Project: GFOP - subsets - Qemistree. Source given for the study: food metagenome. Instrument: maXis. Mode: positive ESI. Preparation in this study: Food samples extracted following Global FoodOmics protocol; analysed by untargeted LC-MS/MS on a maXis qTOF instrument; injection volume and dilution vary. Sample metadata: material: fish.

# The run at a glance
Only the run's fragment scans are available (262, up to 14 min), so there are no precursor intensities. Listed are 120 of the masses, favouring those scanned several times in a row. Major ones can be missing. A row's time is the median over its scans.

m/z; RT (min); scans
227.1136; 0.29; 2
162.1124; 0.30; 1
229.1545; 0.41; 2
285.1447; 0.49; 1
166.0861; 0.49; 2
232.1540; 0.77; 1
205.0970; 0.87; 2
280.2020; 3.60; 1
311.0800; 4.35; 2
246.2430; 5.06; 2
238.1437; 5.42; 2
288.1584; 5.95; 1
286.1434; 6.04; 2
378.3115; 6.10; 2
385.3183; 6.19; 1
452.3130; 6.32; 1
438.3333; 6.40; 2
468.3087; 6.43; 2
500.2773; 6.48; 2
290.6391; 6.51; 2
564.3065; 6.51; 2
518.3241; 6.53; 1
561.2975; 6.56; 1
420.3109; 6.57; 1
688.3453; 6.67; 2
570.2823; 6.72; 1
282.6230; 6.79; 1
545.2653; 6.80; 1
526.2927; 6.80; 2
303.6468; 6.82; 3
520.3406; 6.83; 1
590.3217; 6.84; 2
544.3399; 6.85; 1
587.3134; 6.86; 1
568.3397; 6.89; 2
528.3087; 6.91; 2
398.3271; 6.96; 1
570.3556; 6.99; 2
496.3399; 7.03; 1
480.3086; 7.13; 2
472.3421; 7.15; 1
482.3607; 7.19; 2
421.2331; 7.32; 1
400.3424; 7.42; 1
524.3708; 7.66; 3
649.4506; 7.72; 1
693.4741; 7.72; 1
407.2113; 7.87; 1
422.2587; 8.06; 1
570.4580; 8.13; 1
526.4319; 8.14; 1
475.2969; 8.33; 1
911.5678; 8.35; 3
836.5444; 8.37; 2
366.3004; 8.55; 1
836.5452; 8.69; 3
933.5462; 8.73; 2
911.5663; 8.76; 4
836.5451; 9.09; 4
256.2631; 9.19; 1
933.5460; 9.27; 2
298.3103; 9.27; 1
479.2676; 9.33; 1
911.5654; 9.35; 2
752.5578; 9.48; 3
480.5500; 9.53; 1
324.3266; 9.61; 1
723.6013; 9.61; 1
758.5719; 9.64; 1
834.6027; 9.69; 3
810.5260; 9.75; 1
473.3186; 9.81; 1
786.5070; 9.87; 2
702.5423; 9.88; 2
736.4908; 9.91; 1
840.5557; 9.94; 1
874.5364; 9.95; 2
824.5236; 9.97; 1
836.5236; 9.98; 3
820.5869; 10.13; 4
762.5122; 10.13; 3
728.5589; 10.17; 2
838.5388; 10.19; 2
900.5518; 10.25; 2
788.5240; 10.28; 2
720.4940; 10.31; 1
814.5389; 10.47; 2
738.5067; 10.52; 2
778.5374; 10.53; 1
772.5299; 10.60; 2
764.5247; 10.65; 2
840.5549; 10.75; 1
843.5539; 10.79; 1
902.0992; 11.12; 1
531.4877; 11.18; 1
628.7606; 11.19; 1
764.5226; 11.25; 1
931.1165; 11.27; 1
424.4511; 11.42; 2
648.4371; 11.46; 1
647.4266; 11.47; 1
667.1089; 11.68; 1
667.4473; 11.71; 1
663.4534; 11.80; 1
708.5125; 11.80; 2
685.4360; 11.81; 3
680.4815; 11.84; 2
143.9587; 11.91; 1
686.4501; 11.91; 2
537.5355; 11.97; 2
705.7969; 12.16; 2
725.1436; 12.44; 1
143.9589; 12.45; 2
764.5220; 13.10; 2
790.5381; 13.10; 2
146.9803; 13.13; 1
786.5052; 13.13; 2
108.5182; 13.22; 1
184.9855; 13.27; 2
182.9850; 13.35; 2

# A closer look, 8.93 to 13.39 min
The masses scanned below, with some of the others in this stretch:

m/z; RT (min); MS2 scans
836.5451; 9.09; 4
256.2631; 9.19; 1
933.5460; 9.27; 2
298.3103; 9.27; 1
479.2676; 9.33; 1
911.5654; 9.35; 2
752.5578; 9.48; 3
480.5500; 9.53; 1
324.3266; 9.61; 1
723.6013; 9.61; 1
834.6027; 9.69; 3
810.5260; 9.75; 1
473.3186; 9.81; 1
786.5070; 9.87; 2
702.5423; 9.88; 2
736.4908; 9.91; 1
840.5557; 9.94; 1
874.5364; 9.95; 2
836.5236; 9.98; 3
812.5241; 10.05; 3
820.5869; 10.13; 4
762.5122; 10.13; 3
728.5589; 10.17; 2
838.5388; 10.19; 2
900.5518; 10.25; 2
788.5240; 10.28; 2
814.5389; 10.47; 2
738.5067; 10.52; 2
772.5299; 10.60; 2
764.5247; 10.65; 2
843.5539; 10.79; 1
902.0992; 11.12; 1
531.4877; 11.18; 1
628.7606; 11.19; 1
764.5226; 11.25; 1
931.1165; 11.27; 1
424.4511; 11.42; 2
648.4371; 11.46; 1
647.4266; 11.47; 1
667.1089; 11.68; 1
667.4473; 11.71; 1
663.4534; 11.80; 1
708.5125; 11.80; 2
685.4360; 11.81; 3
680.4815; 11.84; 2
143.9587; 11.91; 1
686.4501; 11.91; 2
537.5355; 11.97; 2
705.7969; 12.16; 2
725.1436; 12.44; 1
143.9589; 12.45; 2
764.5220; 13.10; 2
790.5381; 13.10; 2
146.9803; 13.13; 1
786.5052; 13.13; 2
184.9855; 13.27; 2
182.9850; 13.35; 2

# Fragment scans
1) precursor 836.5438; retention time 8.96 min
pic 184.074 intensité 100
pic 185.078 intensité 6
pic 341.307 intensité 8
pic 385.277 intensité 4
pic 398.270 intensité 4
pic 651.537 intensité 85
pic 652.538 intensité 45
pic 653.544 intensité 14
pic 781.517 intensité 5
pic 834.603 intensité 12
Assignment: PS 40:6, C46H78NO10P, [M+H]+; phosphatidylserine by its class-specific fragments.
Peak assignments: 398.270 C25H36NO3+ | 651.537 C43H71O4+

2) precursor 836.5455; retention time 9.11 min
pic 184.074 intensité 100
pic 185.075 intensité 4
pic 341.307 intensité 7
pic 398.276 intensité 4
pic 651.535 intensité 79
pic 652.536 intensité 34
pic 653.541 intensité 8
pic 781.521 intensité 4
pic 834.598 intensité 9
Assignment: phosphatidylserine; PS 40:6; C46H78NO10P; [M+H]+.

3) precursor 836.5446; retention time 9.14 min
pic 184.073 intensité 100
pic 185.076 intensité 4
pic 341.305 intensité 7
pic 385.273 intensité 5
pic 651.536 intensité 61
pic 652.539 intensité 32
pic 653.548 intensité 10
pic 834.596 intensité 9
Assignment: C46H79NO10P+; most likely C46H78NO10P as [M+H]+. No structure assigned.
Peak assignments: 341.305 C21H41O3+ | 651.536 C43H71O4+

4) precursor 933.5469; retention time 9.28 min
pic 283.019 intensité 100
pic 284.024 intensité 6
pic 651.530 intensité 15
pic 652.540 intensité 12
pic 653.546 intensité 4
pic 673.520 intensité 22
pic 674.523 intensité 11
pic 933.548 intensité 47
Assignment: [M+Na]+ of PI 40:6, C49H83O13P.
Peak assignments: 283.019 C6H13NaO9P+ | 933.548 C49H83NaO13P+ (precursor)

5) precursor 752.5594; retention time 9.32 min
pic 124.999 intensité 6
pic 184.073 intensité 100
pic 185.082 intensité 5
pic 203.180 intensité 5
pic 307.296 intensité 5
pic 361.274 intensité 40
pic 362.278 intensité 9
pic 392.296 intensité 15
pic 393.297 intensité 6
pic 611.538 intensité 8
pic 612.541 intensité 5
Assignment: Composition C43H79NO7P+; not identified further. Likely class: Glycerophospholipids.
Peak assignments: 185.082 C9H13O4+ | 203.180 C15H23+ | 361.274 C23H37O3+ | 392.296 C27H38NO+

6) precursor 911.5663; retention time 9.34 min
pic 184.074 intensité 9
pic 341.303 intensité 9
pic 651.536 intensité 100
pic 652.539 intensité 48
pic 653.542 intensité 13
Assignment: Appears at about the same time as scan 4, and the two masses fit one molecule, C49H83O13P, as [M+Na]+ there and [M+H]+ here. Tentatively the lipid PI 40:6 (C49H83O13P, [M+H]+).
Peak assignments: 651.536 C43H71O4+

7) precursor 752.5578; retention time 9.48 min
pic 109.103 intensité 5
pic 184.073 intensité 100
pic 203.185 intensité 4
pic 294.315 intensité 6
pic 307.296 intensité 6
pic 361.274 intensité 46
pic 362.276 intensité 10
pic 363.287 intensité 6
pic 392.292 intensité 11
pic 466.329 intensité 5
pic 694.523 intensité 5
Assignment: Composition C43H79NO7P+; not identified further. Likely class: Glycerophospholipids.
Peak assignments: 294.315 C20H40N+ | 361.274 C23H37O3+ | 392.292 C20H43NO4P+ | 466.329 C23H49NO6P+

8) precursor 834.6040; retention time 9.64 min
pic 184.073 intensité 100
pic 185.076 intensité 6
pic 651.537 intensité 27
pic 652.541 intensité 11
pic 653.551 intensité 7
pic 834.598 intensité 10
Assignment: Level 3: PC 40:6 | C48H84NO8P | [M+H]+.
Peak assignments: 651.537 C43H71O4+ | 653.551 C43H73O4+ | 834.598 C48H85NO8P+ (precursor)

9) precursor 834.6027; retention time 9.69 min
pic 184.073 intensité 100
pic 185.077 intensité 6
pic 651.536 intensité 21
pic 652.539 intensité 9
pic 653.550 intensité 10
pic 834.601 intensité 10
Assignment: Level 3: PC 40:6 | C48H84NO8P | [M+H]+. Sum composition; the individual chains are not resolved.
Peak assignments: 651.536 C43H71O4+ | 834.601 C48H85NO8P+ (precursor)

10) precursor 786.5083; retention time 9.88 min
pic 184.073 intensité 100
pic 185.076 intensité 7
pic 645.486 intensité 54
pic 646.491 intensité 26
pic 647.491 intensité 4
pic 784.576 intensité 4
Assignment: Composition C45H73NO8P+; not identified further. Likely class: Glycerophospholipids.

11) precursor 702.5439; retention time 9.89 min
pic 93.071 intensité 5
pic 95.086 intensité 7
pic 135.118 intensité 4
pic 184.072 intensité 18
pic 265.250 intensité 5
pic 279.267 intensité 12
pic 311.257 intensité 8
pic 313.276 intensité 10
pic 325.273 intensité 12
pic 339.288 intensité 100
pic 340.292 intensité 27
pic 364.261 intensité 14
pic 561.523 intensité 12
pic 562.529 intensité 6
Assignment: Composition C39H77NO7P+; not identified further.

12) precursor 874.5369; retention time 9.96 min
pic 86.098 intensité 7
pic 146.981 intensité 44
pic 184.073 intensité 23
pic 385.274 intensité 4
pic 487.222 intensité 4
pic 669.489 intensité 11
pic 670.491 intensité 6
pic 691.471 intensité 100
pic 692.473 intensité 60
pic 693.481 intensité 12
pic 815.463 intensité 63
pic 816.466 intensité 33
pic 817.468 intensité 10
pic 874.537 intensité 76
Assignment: [M+Na]+ of PC 42:11, C50H78NO8P.
Peak assignments: 146.981 C2H5NaO4P+ | 385.274 C25H37O3+ | 487.222 C25H37NaO6P+ | 669.489 C45H65O4+ | 815.463 C47H69NaO8P+ (C3H9N lost) | 874.537 C50H78NNaO8P+ (precursor)

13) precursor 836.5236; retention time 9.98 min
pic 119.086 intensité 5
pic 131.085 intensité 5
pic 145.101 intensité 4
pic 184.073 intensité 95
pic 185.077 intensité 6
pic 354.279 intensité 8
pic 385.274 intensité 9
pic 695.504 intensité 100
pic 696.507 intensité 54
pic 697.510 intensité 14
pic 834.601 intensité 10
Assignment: Tentative composition C49H75NO8P+.
Peak assignments: 119.086 C9H11+ | 131.085 C10H11+ | 145.101 C11H13+ | 354.279 C24H36NO+ | 385.274 C25H37O3+ | 695.504 C47H67O4+

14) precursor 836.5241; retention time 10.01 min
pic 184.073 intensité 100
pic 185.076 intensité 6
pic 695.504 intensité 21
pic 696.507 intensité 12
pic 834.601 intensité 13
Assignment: Tentative composition C49H75NO8P+. Likely class: Glycerophospholipids.
Peak assignments: 695.504 C47H67O4+

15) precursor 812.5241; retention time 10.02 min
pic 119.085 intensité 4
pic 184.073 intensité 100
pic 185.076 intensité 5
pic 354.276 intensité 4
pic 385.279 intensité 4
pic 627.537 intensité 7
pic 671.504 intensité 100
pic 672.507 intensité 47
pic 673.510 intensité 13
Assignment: Composition C47H75NO8P+; not identified further. Likely class: Glycerophospholipids.
Peak assignments: 671.504 C45H67O4+

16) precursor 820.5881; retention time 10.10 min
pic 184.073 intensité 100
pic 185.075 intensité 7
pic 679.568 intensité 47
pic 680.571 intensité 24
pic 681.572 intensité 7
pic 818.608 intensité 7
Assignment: The ion is best explained as C47H83NO8P+.
Peak assignments: 679.568 C45H75O4+

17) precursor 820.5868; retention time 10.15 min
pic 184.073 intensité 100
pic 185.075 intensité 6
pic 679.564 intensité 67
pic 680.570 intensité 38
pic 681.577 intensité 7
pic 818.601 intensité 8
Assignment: Level 4: C47H83NO8P+.

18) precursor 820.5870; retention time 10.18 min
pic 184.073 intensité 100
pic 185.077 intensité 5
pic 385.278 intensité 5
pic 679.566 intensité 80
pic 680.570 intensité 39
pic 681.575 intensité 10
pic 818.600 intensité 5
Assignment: Level 4: C47H83NO8P+.
Peak assignments: 679.566 C45H75O4+

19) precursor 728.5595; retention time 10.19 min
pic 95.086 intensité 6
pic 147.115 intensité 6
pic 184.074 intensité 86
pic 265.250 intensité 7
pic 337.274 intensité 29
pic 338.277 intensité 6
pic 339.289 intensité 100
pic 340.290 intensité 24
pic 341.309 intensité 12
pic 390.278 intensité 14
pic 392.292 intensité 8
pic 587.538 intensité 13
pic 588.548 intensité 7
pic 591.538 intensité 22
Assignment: Composition C41H79NO7P+; not identified further. Likely class: Glycerophospholipids.
Peak assignments: 95.086 C7H11+ | 337.274 C21H37O3+ | 339.289 C21H39O3+ | 341.309 C24H39N+• | 390.278 C20H41NO4P+ | 392.292 C20H43NO4P+ | 588.548 C35H75NO3P+

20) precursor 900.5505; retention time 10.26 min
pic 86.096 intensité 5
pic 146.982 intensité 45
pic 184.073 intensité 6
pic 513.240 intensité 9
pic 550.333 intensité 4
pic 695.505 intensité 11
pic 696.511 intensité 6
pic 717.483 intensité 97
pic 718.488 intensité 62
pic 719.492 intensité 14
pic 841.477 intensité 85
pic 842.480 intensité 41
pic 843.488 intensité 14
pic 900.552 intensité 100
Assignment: Likely the lipid PC 44:12 (C52H80NO8P, [M+Na]+).
Peak assignments: 86.096 C5H12N+ | 146.982 C2H5NaO4P+ | 550.333 C37H44NO3+ | 695.505 C47H67O4+ | 841.477 C49H71NaO8P+ (C3H9N lost) | 900.552 C52H80NNaO8P+ (precursor)

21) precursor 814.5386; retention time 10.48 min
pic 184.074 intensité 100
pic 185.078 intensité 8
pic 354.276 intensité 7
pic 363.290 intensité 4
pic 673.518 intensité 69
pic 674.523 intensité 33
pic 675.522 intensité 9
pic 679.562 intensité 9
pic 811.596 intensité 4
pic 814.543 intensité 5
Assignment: Composition C47H77NO8P+; not identified further.

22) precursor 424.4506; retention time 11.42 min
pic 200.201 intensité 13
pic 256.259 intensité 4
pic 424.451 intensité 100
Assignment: Tentative composition C28H58NO+.
Peak assignments: 200.201 C12H26NO+ | 424.451 C28H58NO+ (precursor)

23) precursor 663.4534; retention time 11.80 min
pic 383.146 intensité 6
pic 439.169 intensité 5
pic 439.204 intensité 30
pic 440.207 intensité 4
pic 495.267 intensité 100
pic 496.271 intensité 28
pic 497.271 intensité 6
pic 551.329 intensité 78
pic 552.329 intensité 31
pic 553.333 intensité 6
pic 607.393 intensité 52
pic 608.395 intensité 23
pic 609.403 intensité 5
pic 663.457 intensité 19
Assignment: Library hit: Tris(2,4-di-tert-butylphenyl)phosphate; C42H63O4P; [M+H]+; CC(C)(C)c1ccc(OP(=O)(Oc2ccc(C(C)(C)C)cc2C(C)(C)C)Oc2ccc(C(C)(C)C)cc2C(C)(C)C)c(C(C)(C)C)c1. Class: Organic phosphoric acids and derivatives.
Peak assignments: 439.204 C26H32O4P+ | 495.267 C30H40O4P+ | 551.329 C34H48O4P+ | 607.393 C38H56O4P+ (C4H8 lost) | 663.457 C42H64O4P+ (precursor)

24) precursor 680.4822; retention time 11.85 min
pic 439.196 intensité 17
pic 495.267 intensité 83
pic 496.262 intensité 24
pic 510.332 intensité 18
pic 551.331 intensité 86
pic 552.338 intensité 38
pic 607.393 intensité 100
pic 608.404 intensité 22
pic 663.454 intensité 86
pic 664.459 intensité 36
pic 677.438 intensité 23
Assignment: Appears at about the same time as scan 23, and the two masses fit one molecule, C42H63O4P, as [M+H]+ there and [M+NH4]+ here. That would make the ion C42H67NO4P+.
Peak assignments: 495.267 C30H40O4P+ | 496.262 C29H39NO4P+ | 551.331 C34H48O4P+ | 552.338 C34H49O4P+• | 607.393 C38H56O4P+ (C4H11N lost) | 663.454 C42H64O4P+ (NH3 lost)

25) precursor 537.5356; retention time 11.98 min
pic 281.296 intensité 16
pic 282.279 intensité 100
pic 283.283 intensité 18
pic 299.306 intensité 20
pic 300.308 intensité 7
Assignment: Tentatively N-[2-(hexadecanoylamino)ethyl]hexadecanamide, CCCCCCCCCCCCCCCC(=O)NCCNC(=O)CCCCCCCCCCCCCCC or a related isomer (C34H68N2O2, [M+H]+). Likely class: Fatty Acyls.
Peak assignments: 281.296 C18H37N2+ | 282.279 C18H36NO+ | 299.306 C18H39N2O+

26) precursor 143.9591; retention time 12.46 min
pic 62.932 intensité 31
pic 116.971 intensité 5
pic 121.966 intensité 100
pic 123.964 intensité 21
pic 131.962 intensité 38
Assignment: Reads as inorganic or metal-containing ion.

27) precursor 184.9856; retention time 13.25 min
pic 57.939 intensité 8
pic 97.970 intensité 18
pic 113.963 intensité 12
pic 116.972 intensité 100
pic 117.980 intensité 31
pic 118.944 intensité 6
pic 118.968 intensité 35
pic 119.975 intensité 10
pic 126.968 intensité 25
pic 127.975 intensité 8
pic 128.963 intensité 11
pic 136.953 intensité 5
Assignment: Reads as inorganic or metal-containing ion.

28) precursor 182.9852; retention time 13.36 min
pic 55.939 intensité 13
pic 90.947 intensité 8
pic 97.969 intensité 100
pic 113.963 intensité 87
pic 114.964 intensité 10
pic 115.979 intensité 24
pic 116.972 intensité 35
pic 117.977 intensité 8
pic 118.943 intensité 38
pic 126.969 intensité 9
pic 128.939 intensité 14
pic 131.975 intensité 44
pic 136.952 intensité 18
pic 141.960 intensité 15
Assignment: Reads as inorganic or metal-containing ion.

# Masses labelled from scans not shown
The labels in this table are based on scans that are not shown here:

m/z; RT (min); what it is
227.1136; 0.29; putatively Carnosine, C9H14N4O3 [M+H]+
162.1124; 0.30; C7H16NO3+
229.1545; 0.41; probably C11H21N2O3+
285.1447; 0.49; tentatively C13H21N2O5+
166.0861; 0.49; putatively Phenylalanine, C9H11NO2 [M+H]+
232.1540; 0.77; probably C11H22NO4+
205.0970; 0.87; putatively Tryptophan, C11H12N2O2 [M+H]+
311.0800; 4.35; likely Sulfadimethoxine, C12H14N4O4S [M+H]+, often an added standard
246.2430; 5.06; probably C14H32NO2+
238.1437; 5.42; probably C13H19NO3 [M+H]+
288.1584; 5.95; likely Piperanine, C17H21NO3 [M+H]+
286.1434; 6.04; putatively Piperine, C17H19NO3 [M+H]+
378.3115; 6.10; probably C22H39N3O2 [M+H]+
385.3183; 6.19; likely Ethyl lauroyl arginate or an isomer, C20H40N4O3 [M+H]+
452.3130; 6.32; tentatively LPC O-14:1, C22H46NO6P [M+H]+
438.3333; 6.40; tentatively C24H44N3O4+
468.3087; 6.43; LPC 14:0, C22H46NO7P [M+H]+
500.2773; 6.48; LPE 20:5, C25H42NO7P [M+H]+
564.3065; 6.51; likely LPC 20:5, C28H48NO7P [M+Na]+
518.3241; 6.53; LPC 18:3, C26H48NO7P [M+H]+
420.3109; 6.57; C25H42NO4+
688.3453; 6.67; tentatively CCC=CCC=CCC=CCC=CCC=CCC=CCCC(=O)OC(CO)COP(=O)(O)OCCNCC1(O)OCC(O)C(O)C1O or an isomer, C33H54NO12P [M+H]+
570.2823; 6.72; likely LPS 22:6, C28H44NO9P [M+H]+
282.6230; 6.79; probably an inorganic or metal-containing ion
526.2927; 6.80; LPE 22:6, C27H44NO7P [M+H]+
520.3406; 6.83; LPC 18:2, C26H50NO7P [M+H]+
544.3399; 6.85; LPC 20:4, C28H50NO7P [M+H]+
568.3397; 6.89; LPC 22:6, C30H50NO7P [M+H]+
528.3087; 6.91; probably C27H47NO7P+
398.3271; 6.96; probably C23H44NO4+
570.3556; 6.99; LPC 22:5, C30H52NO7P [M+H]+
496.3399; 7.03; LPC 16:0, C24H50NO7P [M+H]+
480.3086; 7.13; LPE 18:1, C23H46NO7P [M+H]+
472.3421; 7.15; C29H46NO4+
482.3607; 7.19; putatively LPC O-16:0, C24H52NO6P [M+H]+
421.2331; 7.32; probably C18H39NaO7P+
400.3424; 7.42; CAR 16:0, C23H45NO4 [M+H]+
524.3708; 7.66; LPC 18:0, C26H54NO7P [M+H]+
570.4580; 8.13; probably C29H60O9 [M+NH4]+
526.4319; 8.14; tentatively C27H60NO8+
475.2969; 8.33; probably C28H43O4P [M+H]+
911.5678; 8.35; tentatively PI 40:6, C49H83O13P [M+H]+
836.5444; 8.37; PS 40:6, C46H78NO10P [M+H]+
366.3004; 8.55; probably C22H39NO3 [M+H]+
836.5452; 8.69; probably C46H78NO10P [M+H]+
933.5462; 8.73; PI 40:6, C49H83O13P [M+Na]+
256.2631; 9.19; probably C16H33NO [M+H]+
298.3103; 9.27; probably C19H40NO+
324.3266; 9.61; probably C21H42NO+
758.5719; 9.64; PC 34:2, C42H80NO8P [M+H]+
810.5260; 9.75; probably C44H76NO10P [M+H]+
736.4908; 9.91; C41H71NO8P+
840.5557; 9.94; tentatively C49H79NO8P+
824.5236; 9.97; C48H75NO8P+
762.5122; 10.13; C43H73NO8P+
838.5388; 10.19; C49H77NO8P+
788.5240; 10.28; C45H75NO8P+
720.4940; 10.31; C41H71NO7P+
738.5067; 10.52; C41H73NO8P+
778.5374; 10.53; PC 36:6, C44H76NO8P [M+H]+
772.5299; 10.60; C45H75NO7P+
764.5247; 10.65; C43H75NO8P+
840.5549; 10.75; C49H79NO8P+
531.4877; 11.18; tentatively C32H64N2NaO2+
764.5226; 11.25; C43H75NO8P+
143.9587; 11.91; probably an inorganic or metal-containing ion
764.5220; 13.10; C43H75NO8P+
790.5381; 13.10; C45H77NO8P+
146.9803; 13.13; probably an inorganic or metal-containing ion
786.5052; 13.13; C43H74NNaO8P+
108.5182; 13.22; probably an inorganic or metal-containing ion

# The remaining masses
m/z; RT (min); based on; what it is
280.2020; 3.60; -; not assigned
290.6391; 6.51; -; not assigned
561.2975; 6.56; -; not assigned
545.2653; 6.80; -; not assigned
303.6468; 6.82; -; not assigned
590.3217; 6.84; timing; probably [M+Na]+ of the molecule that gives 568.3397 (LPC 22:6)
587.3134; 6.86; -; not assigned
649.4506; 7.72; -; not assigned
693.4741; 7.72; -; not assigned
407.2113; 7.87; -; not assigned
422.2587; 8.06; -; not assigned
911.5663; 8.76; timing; probably [M+H]+ of the molecule that gives 933.5462 (PI 40:6)
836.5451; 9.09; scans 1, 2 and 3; PS 40:6, C46H78NO10P [M+H]+
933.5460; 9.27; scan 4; PI 40:6, C49H83O13P [M+Na]+
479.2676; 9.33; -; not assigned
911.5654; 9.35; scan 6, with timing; probably [M+H]+ of the molecule that gives 933.5460 (PI 40:6)
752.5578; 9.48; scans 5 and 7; C43H79NO7P+
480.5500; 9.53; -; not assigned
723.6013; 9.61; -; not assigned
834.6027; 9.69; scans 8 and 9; PC 40:6, C48H84NO8P [M+H]+
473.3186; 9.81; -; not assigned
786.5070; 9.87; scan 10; C45H73NO8P+
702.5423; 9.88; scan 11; probably C39H77NO7P+
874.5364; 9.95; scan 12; PC 42:11, C50H78NO8P [M+Na]+
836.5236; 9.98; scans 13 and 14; tentatively C49H75NO8P+
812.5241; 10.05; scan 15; C47H75NO8P+
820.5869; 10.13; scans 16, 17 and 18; C47H83NO8P+
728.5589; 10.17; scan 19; C41H79NO7P+
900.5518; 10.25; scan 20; likely PC 44:12, C52H80NO8P [M+Na]+
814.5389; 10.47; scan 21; probably C47H77NO8P+
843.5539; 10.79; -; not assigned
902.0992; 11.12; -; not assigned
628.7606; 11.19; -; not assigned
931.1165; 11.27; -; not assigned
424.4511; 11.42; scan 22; tentatively C28H58NO+
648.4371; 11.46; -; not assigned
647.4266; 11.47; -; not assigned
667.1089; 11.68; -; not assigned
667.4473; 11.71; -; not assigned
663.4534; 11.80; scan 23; putatively Tris(2,4-di-tert-butylphenyl)phosphate, C42H63O4P [M+H]+, usually a lab contaminant
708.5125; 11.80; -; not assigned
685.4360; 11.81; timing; probably [M+Na]+ of the molecule that gives 663.4534 (putatively Tris(2,4-di-tert-butylphenyl)phosphate), usually a lab contaminant
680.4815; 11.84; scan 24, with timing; probably [M+NH4]+ of the molecule that gives 663.4534 (putatively Tris(2,4-di-tert-butylphenyl)phosphate), usually a lab contaminant
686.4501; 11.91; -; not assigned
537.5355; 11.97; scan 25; tentatively N-[2-(hexadecanoylamino)ethyl]hexadecanamide or an isomer, C34H68N2O2 [M+H]+, usually a lab contaminant
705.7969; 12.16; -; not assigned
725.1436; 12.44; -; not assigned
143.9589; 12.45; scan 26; probably an inorganic or metal-containing ion
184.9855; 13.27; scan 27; probably an inorganic or metal-containing ion
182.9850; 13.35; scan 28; probably an inorganic or metal-containing ion

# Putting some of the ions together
- At 6.89 min, 2 masses probably come from one molecule, LPC 22:6 (C30H50NO7P): 568.3397 [M+H]+ and 590.3217 [M+Na]+.
- At 8.73 min, 2 masses probably come from one molecule, PI 40:6 (C49H83O13P): 933.5462 [M+Na]+ and 911.5663 [M+H]+.
- At 9.27 min, 2 masses probably come from one molecule, PI 40:6 (C49H83O13P): 933.5460 [M+Na]+ and 911.5654 [M+H]+.
- At 11.80 min, 3 masses probably come from one molecule, putatively Tris(2,4-di-tert-butylphenyl)phosphate (C42H63O4P), usually a lab contaminant: 663.4534 [M+H]+, 685.4360 [M+Na]+ and 680.4815 [M+NH4]+.